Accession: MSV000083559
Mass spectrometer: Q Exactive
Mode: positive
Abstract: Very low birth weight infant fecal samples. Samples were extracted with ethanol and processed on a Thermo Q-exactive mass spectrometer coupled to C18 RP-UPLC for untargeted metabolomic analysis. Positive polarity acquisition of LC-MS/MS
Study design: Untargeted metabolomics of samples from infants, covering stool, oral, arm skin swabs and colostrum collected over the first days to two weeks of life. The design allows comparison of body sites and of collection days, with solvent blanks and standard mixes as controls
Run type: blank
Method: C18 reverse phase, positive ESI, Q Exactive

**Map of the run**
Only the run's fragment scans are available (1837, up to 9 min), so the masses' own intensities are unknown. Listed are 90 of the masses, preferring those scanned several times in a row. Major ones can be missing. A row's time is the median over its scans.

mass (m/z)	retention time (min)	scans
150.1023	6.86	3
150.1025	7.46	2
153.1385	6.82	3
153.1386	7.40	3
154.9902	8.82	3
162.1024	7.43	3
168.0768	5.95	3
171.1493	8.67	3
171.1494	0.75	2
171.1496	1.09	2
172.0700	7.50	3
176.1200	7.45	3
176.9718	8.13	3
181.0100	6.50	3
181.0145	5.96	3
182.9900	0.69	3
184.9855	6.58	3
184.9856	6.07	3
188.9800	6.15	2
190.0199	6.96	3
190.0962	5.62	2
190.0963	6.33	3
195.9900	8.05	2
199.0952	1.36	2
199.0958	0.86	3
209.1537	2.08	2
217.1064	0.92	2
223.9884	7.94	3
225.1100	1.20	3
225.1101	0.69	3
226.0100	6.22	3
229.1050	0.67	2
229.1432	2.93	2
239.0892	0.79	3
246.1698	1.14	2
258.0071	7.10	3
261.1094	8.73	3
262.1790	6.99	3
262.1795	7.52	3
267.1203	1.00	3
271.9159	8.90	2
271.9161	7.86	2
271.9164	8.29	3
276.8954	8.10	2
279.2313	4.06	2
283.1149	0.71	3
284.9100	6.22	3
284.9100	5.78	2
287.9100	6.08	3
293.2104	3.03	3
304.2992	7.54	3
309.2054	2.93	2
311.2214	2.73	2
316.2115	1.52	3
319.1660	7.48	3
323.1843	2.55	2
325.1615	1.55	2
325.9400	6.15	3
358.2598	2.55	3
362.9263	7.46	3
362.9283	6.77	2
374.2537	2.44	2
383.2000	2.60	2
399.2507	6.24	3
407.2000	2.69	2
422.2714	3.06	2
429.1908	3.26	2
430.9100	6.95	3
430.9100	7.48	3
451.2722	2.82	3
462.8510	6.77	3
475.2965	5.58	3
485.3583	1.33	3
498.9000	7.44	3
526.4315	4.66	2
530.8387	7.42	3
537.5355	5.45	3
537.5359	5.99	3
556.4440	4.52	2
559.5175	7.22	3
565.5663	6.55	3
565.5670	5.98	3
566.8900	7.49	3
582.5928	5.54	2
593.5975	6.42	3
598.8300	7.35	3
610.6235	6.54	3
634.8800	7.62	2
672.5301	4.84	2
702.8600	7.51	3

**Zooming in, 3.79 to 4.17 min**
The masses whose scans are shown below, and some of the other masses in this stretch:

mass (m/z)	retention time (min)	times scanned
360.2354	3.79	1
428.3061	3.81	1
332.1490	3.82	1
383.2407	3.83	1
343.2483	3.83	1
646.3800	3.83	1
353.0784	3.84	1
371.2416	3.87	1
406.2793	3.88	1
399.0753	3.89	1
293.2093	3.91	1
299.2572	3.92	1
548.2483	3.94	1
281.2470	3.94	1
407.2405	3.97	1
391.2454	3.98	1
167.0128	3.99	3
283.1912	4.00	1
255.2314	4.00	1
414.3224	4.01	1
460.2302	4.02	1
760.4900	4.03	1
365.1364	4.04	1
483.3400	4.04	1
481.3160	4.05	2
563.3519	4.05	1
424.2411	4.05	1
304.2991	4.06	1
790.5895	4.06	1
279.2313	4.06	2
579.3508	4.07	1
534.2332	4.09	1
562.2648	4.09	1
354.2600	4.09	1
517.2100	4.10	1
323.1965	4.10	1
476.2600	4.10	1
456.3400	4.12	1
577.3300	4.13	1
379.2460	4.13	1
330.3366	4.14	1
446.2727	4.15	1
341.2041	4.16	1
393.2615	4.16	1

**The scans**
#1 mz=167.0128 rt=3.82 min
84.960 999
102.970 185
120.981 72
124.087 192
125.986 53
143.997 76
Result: Probably not a sample metabolite as such: calcium adduct ion, CaC5H7N2O2+.

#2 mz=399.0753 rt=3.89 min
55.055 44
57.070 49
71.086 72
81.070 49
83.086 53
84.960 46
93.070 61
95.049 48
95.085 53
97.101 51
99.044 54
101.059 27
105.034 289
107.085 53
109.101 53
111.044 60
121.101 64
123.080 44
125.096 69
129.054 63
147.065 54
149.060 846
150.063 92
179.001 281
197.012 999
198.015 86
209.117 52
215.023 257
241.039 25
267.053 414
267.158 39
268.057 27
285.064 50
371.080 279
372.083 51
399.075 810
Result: Mass differences fit CO to 371.080. Fragments with one fitting formula: 121.101 C9H13+, 109.101 C8H13+, 107.085 C8H11+, 97.101 C7H13+, 95.085 C7H11+, 93.070 C7H9+, 83.086 C6H11+, 71.086 C5H11+. Tentative formulas, best first: C18H15N4O5S+, score 0.18; C17H19O9S+, score 0.09.

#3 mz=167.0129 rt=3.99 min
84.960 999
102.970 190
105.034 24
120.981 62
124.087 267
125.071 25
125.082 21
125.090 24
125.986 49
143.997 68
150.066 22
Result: Probably not a sample metabolite as such: calcium adduct ion, CaC5H7N2O2+.

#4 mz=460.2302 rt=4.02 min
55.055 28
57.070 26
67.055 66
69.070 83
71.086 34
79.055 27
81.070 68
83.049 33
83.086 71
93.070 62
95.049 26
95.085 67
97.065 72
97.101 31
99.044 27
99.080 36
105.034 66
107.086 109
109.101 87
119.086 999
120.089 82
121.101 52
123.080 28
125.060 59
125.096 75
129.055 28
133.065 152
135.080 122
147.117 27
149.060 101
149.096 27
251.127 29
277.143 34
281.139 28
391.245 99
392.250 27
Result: C25H34NO7+; most likely C25H30O7 as [M+NH4]+. No structure assigned. A better scan would help confirm this.
Annotated peaks:
67.055 C5H7+
69.070 C5H9+
81.070 C6H9+
83.086 C6H11+
93.070 C7H9+
95.085 C7H11+
97.065 C6H9O+
105.034 C7H5O+
107.086 C8H11+
109.101 C8H13+
119.086 C9H11+
121.101 C9H13+
125.060 C7H9O2+
125.096 C8H13O+
133.065 C9H9O+
135.080 C9H11O+
149.060 C9H9O2+

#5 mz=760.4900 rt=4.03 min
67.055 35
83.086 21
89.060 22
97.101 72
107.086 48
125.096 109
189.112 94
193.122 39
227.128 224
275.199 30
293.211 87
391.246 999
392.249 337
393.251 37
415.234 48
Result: C39H70NO13+; most likely C39H66O13 as [M+NH4]+. No structure assigned. A better scan would help confirm this.
Annotated peaks:
97.101 C7H13+
107.086 C8H11+
125.096 C8H13O+
189.112 C9H17O4+
227.128 C12H19O4+
293.211 C18H29O3+
391.246 C23H35O5+
415.234 C21H35O8+

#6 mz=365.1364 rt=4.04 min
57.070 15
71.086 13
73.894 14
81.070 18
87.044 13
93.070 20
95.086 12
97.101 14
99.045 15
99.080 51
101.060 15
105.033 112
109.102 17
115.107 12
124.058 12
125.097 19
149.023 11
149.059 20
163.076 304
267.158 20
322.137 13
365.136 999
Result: [M+Na]+ of C20H22O5; best candidate, uncertain: Di(propylene glycol) dibenzoate, CC(COCC(C)OC(=O)c1ccccc1)OC(=O)c1ccccc1.
Annotated peaks:
57.070 C4H9+
71.086 C5H11+
81.070 C6H9+
87.044 C4H7O2+
93.070 C7H9+
97.101 C7H13+
99.045 C5H7O2+
99.080 C6H11O+
101.060 C5H9O2+
105.033 C7H5O+
109.102 C8H13+
125.097 C8H13O+
149.059 C9H9O2+
163.076 C10H11O2+
365.136 precursor
Candidates for C20H22O5 [M+Na]+, with the chance of each:
Di(propylene glycol) dibenzoate, CC(COCC(C)OC(=O)c1ccccc1)OC(=O)c1ccccc1 (52%)
3-(3-benzoyloxypropoxy)propyl benzoate, O=C(OCCCOCCCOC(=O)c1ccccc1)c1ccccc1 (7%)
none of these (41%)

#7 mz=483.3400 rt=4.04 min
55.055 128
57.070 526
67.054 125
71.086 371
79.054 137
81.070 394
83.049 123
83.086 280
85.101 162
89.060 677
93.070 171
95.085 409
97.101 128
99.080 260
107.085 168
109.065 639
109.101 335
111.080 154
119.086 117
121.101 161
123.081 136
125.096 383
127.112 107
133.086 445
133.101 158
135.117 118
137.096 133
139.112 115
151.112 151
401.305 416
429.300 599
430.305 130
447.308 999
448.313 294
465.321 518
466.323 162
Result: Fragments with one fitting formula: 139.112 C9H15O+, 135.117 C10H15+, 133.101 C10H13+, 121.101 C9H13+, 119.086 C9H11+, 109.101 C8H13+, 107.085 C8H11+, 97.101 C7H13+, 95.085 C7H11+, 93.070 C7H9+, 89.060 C4H9O2+, 85.101 C6H13+, 83.086 C6H11+, 81.070 C6H9+, 79.054 C6H7+, 71.086 C5H11+, 67.054 C5H7+, 57.070 C4H9+, 55.055 C4H7+. Possible markers: 89.060 (polyethylene glycol unit).

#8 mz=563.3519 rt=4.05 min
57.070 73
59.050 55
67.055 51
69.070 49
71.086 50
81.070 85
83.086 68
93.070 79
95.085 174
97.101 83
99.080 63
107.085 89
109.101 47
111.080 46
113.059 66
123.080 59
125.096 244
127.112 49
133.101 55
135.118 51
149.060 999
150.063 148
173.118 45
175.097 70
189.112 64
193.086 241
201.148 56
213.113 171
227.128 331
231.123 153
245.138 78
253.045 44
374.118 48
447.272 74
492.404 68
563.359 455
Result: Ion formula probably C30H52NaO8+. A better scan would help confirm this.
Annotated peaks:
57.070 C4H9+
59.050 C3H7O+
67.055 C5H7+
69.070 C5H9+
71.086 C5H11+
81.070 C6H9+
83.086 C6H11+
93.070 C7H9+
95.085 C7H11+
97.101 C7H13+
99.080 C6H11O+
107.085 C8H11+
109.101 C8H13+
111.080 C7H11O+
113.059 C6H9O2+
123.080 C8H11O+
125.096 C8H13O+
127.112 C8H15O+
133.101 C10H13+
135.118 C10H15+
149.060 C9H9O2+
173.118 C9H17O3+
175.097 C8H15O4+
189.112 C9H17O4+
193.086 C11H13O3+
201.148 C11H21O3+
213.113 C11H17O4+
227.128 C12H19O4+
231.123 C11H19O5+
245.138 C12H21O5+
447.272 C24H40NaO6+
563.359 precursor

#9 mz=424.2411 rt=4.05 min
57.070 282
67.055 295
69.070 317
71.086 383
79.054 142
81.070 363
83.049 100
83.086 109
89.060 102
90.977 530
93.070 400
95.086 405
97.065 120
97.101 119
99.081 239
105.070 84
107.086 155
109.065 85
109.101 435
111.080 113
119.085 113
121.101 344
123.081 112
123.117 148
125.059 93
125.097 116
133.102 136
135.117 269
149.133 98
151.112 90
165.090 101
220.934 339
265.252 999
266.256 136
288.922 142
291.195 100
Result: Fragments with one fitting formula: 149.133 C11H17+, 135.117 C10H15+, 133.102 C10H13+, 123.117 C9H15+, 121.101 C9H13+, 119.085 C9H11+, 109.101 C8H13+, 107.086 C8H11+, 105.070 C8H9+, 97.101 C7H13+, 95.086 C7H11+, 93.070 C7H9+, 89.060 C4H9O2+, 83.086 C6H11+, 81.070 C6H9+, 79.054 C6H7+, 71.086 C5H11+, 69.070 C5H9+, 67.055 C5H7+, 57.070 C4H9+.

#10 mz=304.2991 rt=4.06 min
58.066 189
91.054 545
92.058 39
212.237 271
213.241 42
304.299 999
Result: Tentatively Benzododecinium, CCCCCCCCCCCC[N+](C)(C)Cc1ccccc1 or a related isomer (C21H38N, [M]+).
Annotated peaks:
58.066 C3H8N+
91.054 C7H7+
212.237 C14H30N+ (C7H8 lost)
304.299 precursor

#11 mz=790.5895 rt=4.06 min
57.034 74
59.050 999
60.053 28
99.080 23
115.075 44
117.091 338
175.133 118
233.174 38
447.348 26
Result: Likely CC(O)COC(C)COC(C)COC(C)COC(C)COC(C)COC(C)COC(C)COC(C)COC(C)COC(C)COC(C)COC(C)CO (C39H80O14, [M+NH4]+). Likely class: Organooxygen compounds.
Annotated peaks:
57.034 C3H5O+
59.050 C3H7O+
115.075 C6H11O2+
117.091 C6H13O2+
175.133 C9H19O3+
Candidates for C39H80O14 [M+NH4]+, with the chance of each:
CC(O)COC(C)COC(C)COC(C)COC(C)COC(C)COC(C)COC(C)COC(C)COC(C)COC(C)COC(C)COC(C)CO (77%)
none of these (23%)

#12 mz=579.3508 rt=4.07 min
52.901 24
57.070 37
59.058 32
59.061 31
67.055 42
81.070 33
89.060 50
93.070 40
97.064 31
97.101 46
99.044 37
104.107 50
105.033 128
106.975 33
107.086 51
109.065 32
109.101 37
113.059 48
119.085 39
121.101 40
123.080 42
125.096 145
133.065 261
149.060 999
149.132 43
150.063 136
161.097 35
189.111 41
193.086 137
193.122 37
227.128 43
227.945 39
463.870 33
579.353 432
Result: Fragments with one fitting formula: 107.086 C8H11+, 104.107 C5H14NO+, 89.060 C4H9O2+.

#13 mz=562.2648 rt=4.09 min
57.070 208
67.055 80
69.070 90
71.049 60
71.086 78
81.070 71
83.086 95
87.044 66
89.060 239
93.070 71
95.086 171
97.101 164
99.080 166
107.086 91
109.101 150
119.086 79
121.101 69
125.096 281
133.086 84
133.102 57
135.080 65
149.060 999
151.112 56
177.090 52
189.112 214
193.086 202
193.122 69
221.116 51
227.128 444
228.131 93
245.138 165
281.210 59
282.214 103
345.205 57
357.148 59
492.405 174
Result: Ion formula probably C29H40NO10+.
Annotated peaks:
57.070 C4H9+
67.055 C5H7+
69.070 C5H9+
71.049 C4H7O+
71.086 C5H11+
81.070 C6H9+
83.086 C6H11+
87.044 C4H7O2+
89.060 C4H9O2+
93.070 C7H9+
95.086 C7H11+
97.101 C7H13+
99.080 C6H11O+
107.086 C8H11+
109.101 C8H13+
119.086 C9H11+
121.101 C9H13+
125.096 C8H13O+
133.086 C6H13O3+
133.102 C10H13+
135.080 C9H11O+
149.060 C9H9O2+
151.112 C10H15O+
177.090 C11H13O2+
189.112 C9H17O4+
193.086 C11H13O3+
193.122 C12H17O2+
227.128 C12H19O4+
245.138 C12H21O5+
281.210 C17H29O3+
345.205 C21H29O4+

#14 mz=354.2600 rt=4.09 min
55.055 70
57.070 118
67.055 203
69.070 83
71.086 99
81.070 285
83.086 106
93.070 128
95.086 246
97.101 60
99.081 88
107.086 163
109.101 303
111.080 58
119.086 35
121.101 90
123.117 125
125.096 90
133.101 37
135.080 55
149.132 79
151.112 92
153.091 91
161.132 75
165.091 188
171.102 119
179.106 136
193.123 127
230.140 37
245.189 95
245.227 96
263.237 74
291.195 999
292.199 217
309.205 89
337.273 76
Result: Fragments with one fitting formula: 149.132 C11H17+, 123.117 C9H15+, 121.101 C9H13+, 109.101 C8H13+, 107.086 C8H11+, 97.101 C7H13+, 95.086 C7H11+, 93.070 C7H9+, 83.086 C6H11+, 81.070 C6H9+, 71.086 C5H11+, 69.070 C5H9+, 67.055 C5H7+, 57.070 C4H9+, 55.055 C4H7+.

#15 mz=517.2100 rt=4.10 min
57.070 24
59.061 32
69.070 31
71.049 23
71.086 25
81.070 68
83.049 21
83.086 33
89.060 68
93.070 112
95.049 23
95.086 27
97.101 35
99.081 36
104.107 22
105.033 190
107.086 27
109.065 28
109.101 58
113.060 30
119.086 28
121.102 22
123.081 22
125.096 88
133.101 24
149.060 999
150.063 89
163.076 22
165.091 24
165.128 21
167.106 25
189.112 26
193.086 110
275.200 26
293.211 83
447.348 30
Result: Ion formula probably C27H33O10+.
Annotated peaks:
81.070 C6H9+
89.060 C4H9O2+
93.070 C7H9+
105.033 C7H5O+
109.101 C8H13+
125.096 C8H13O+
149.060 C9H9O2+
193.086 C11H13O3+
Candidates for C27H32O10 [M+H]+, with the chance of each:
O=C(CCCC(=O)OCCOCCOC(=O)c1ccccc1)OCCOCCOC(=O)c1ccccc1 (in silico) (11%)
none of these (89%)

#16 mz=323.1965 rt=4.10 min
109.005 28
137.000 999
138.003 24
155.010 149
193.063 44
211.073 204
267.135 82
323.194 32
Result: Likely butyl 3-dibutoxyphosphorylpropanoate, CCCCOC(=O)CCP(=O)(OCCCC)OCCCC (C15H31O5P, [M+H]+).
Annotated peaks:
137.000 C3H6O4P+
155.010 C3H8O5P+
193.063 C7H14O4P+
211.073 C7H16O5P+
267.135 C11H24O5P+ (C4H8 lost)
Candidates for C15H31O5P [M+H]+, with the chance of each:
butyl 3-dibutoxyphosphorylpropanoate, CCCCOC(=O)CCP(=O)(OCCCC)OCCCC (73%)
none of these (27%)

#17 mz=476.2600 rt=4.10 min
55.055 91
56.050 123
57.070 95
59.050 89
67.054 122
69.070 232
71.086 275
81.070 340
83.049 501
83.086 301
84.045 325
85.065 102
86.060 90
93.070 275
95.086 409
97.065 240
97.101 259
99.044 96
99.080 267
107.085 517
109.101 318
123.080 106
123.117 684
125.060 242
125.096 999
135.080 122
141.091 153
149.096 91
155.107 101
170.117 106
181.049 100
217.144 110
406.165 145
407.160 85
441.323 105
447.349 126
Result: Ion formula probably C21H38N3O9+. Another ion of the same compound would help confirm this.
Annotated peaks:
55.055 C4H7+
56.050 C3H6N+
57.070 C4H9+
59.050 C3H7O+
67.054 C5H7+
69.070 C5H9+
71.086 C5H11+
81.070 C6H9+
83.049 C5H7O+
83.086 C6H11+
84.045 C4H6NO+
85.065 C5H9O+
86.060 C4H8NO+
93.070 C7H9+
95.086 C7H11+
97.065 C6H9O+
97.101 C7H13+
99.044 C5H7O2+
99.080 C6H11O+
107.085 C8H11+
109.101 C8H13+
123.080 C8H11O+
123.117 C9H15+
125.060 C7H9O2+
125.096 C8H13O+
135.080 C9H11O+
141.091 C8H13O2+
149.096 C10H13O+
155.107 C9H15O2+
170.117 C9H16NO2+
181.049 C9H9O4+
217.144 C11H21O4+

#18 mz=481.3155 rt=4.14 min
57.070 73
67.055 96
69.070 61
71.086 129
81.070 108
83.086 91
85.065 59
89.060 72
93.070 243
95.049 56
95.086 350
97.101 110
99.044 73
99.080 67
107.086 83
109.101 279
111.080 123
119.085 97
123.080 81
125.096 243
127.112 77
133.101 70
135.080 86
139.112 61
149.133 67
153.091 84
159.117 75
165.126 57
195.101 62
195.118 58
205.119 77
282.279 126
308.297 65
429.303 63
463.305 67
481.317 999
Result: Mass differences fit H2O to 463.305. Tentative formulas, best first: C27H45O7+, score 0.88. Assuming C27H45O7+: assigned product ions: 463.305 C27H43O6+, 195.101 C11H15O3+, 165.126 C11H17O+, 159.117 C12H15+, 153.091 C9H13O2+, 149.133 C11H17+, 139.112 C9H15O+, 135.080 C9H11O+, 133.101 C10H13+, 127.112 C8H15O+, 125.096 C8H13O+, 123.080 C8H11O+, 119.085 C9H11+, 111.080 C7H11O+, 109.101 C8H13+, 107.086 C8H11+, 99.080 C6H11O+, 99.044 C5H7O2+, 97.101 C7H13+, 95.086 C7H11+, 95.049 C6H7O+, 93.070 C7H9+, 85.065 C5H9O+, 83.086 C6H11+, 81.070 C6H9+, 71.086 C5H11+, 69.070 C5H9+, 67.055 C5H7+, 57.070 C4H9+.

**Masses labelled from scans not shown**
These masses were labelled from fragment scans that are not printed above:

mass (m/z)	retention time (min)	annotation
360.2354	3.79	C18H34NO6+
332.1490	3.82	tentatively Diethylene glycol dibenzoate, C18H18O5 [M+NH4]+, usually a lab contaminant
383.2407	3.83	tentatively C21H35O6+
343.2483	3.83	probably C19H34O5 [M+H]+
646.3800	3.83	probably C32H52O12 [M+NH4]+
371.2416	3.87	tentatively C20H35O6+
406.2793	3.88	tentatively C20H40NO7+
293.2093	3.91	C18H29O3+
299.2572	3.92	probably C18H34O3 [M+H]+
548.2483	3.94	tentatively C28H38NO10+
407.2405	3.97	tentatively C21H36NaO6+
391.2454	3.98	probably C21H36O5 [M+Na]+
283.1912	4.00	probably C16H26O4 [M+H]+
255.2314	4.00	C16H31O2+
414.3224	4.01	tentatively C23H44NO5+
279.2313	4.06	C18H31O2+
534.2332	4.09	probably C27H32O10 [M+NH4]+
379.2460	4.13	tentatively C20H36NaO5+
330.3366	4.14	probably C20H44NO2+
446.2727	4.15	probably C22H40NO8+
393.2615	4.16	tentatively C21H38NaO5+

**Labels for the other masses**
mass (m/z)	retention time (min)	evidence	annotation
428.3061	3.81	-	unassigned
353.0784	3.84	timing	probably [M+K]+ of the molecule that gives 332.1490 (tentatively Diethylene glycol dibenzoate), usually a lab contaminant
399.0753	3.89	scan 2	unassigned
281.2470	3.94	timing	probably [M+H-H2O]+ of the molecule that gives 299.2572 (C18H34O3)
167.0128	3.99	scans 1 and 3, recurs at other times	probably a calcium adduct ion (perhaps background, or a peak's tail)
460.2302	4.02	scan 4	probably C25H30O7 [M+NH4]+
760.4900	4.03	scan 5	probably C39H66O13 [M+NH4]+
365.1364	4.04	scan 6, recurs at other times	tentatively Di(propylene glycol) dibenzoate, C20H22O5 [M+Na]+, usually a lab contaminant (perhaps background, or a peak's tail)
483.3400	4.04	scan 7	unassigned
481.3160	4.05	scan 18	unassigned
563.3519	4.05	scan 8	tentatively C30H52NaO8+
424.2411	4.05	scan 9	unassigned
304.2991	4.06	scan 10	tentatively Benzododecinium or an isomer, C21H38N [M]+, usually a lab contaminant
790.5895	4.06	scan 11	likely CC(O)COC(C)COC(C)COC(C)COC(C)COC(C)COC(C)COC(C)COC(C)COC(C)COC(C)COC(C)COC(C)CO, C39H80O14 [M+NH4]+, usually a lab contaminant
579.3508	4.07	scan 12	unassigned
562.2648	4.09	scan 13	tentatively C29H40NO10+
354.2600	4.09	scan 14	unassigned
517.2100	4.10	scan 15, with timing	probably [M+H]+ of the molecule that gives 534.2332 (C27H32O10)
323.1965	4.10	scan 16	likely butyl 3-dibutoxyphosphorylpropanoate, C15H31O5P [M+H]+, usually a lab contaminant
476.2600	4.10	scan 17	tentatively C21H38N3O9+
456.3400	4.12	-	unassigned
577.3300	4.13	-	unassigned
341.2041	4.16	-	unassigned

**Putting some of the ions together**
- At 3.82 min, 2 masses probably come from one molecule, tentatively Diethylene glycol dibenzoate (C18H18O5), usually a lab contaminant: 332.1490 [M+NH4]+ and 353.0784 [M+K]+.
- At 3.92 min, 2 masses probably come from one molecule, C18H34O3: 299.2572 [M+H]+ and 281.2470 [M+H-H2O]+.
- At 4.09 min, 2 masses probably come from one molecule, C27H32O10: 534.2332 [M+NH4]+ and 517.2100 [M+H]+.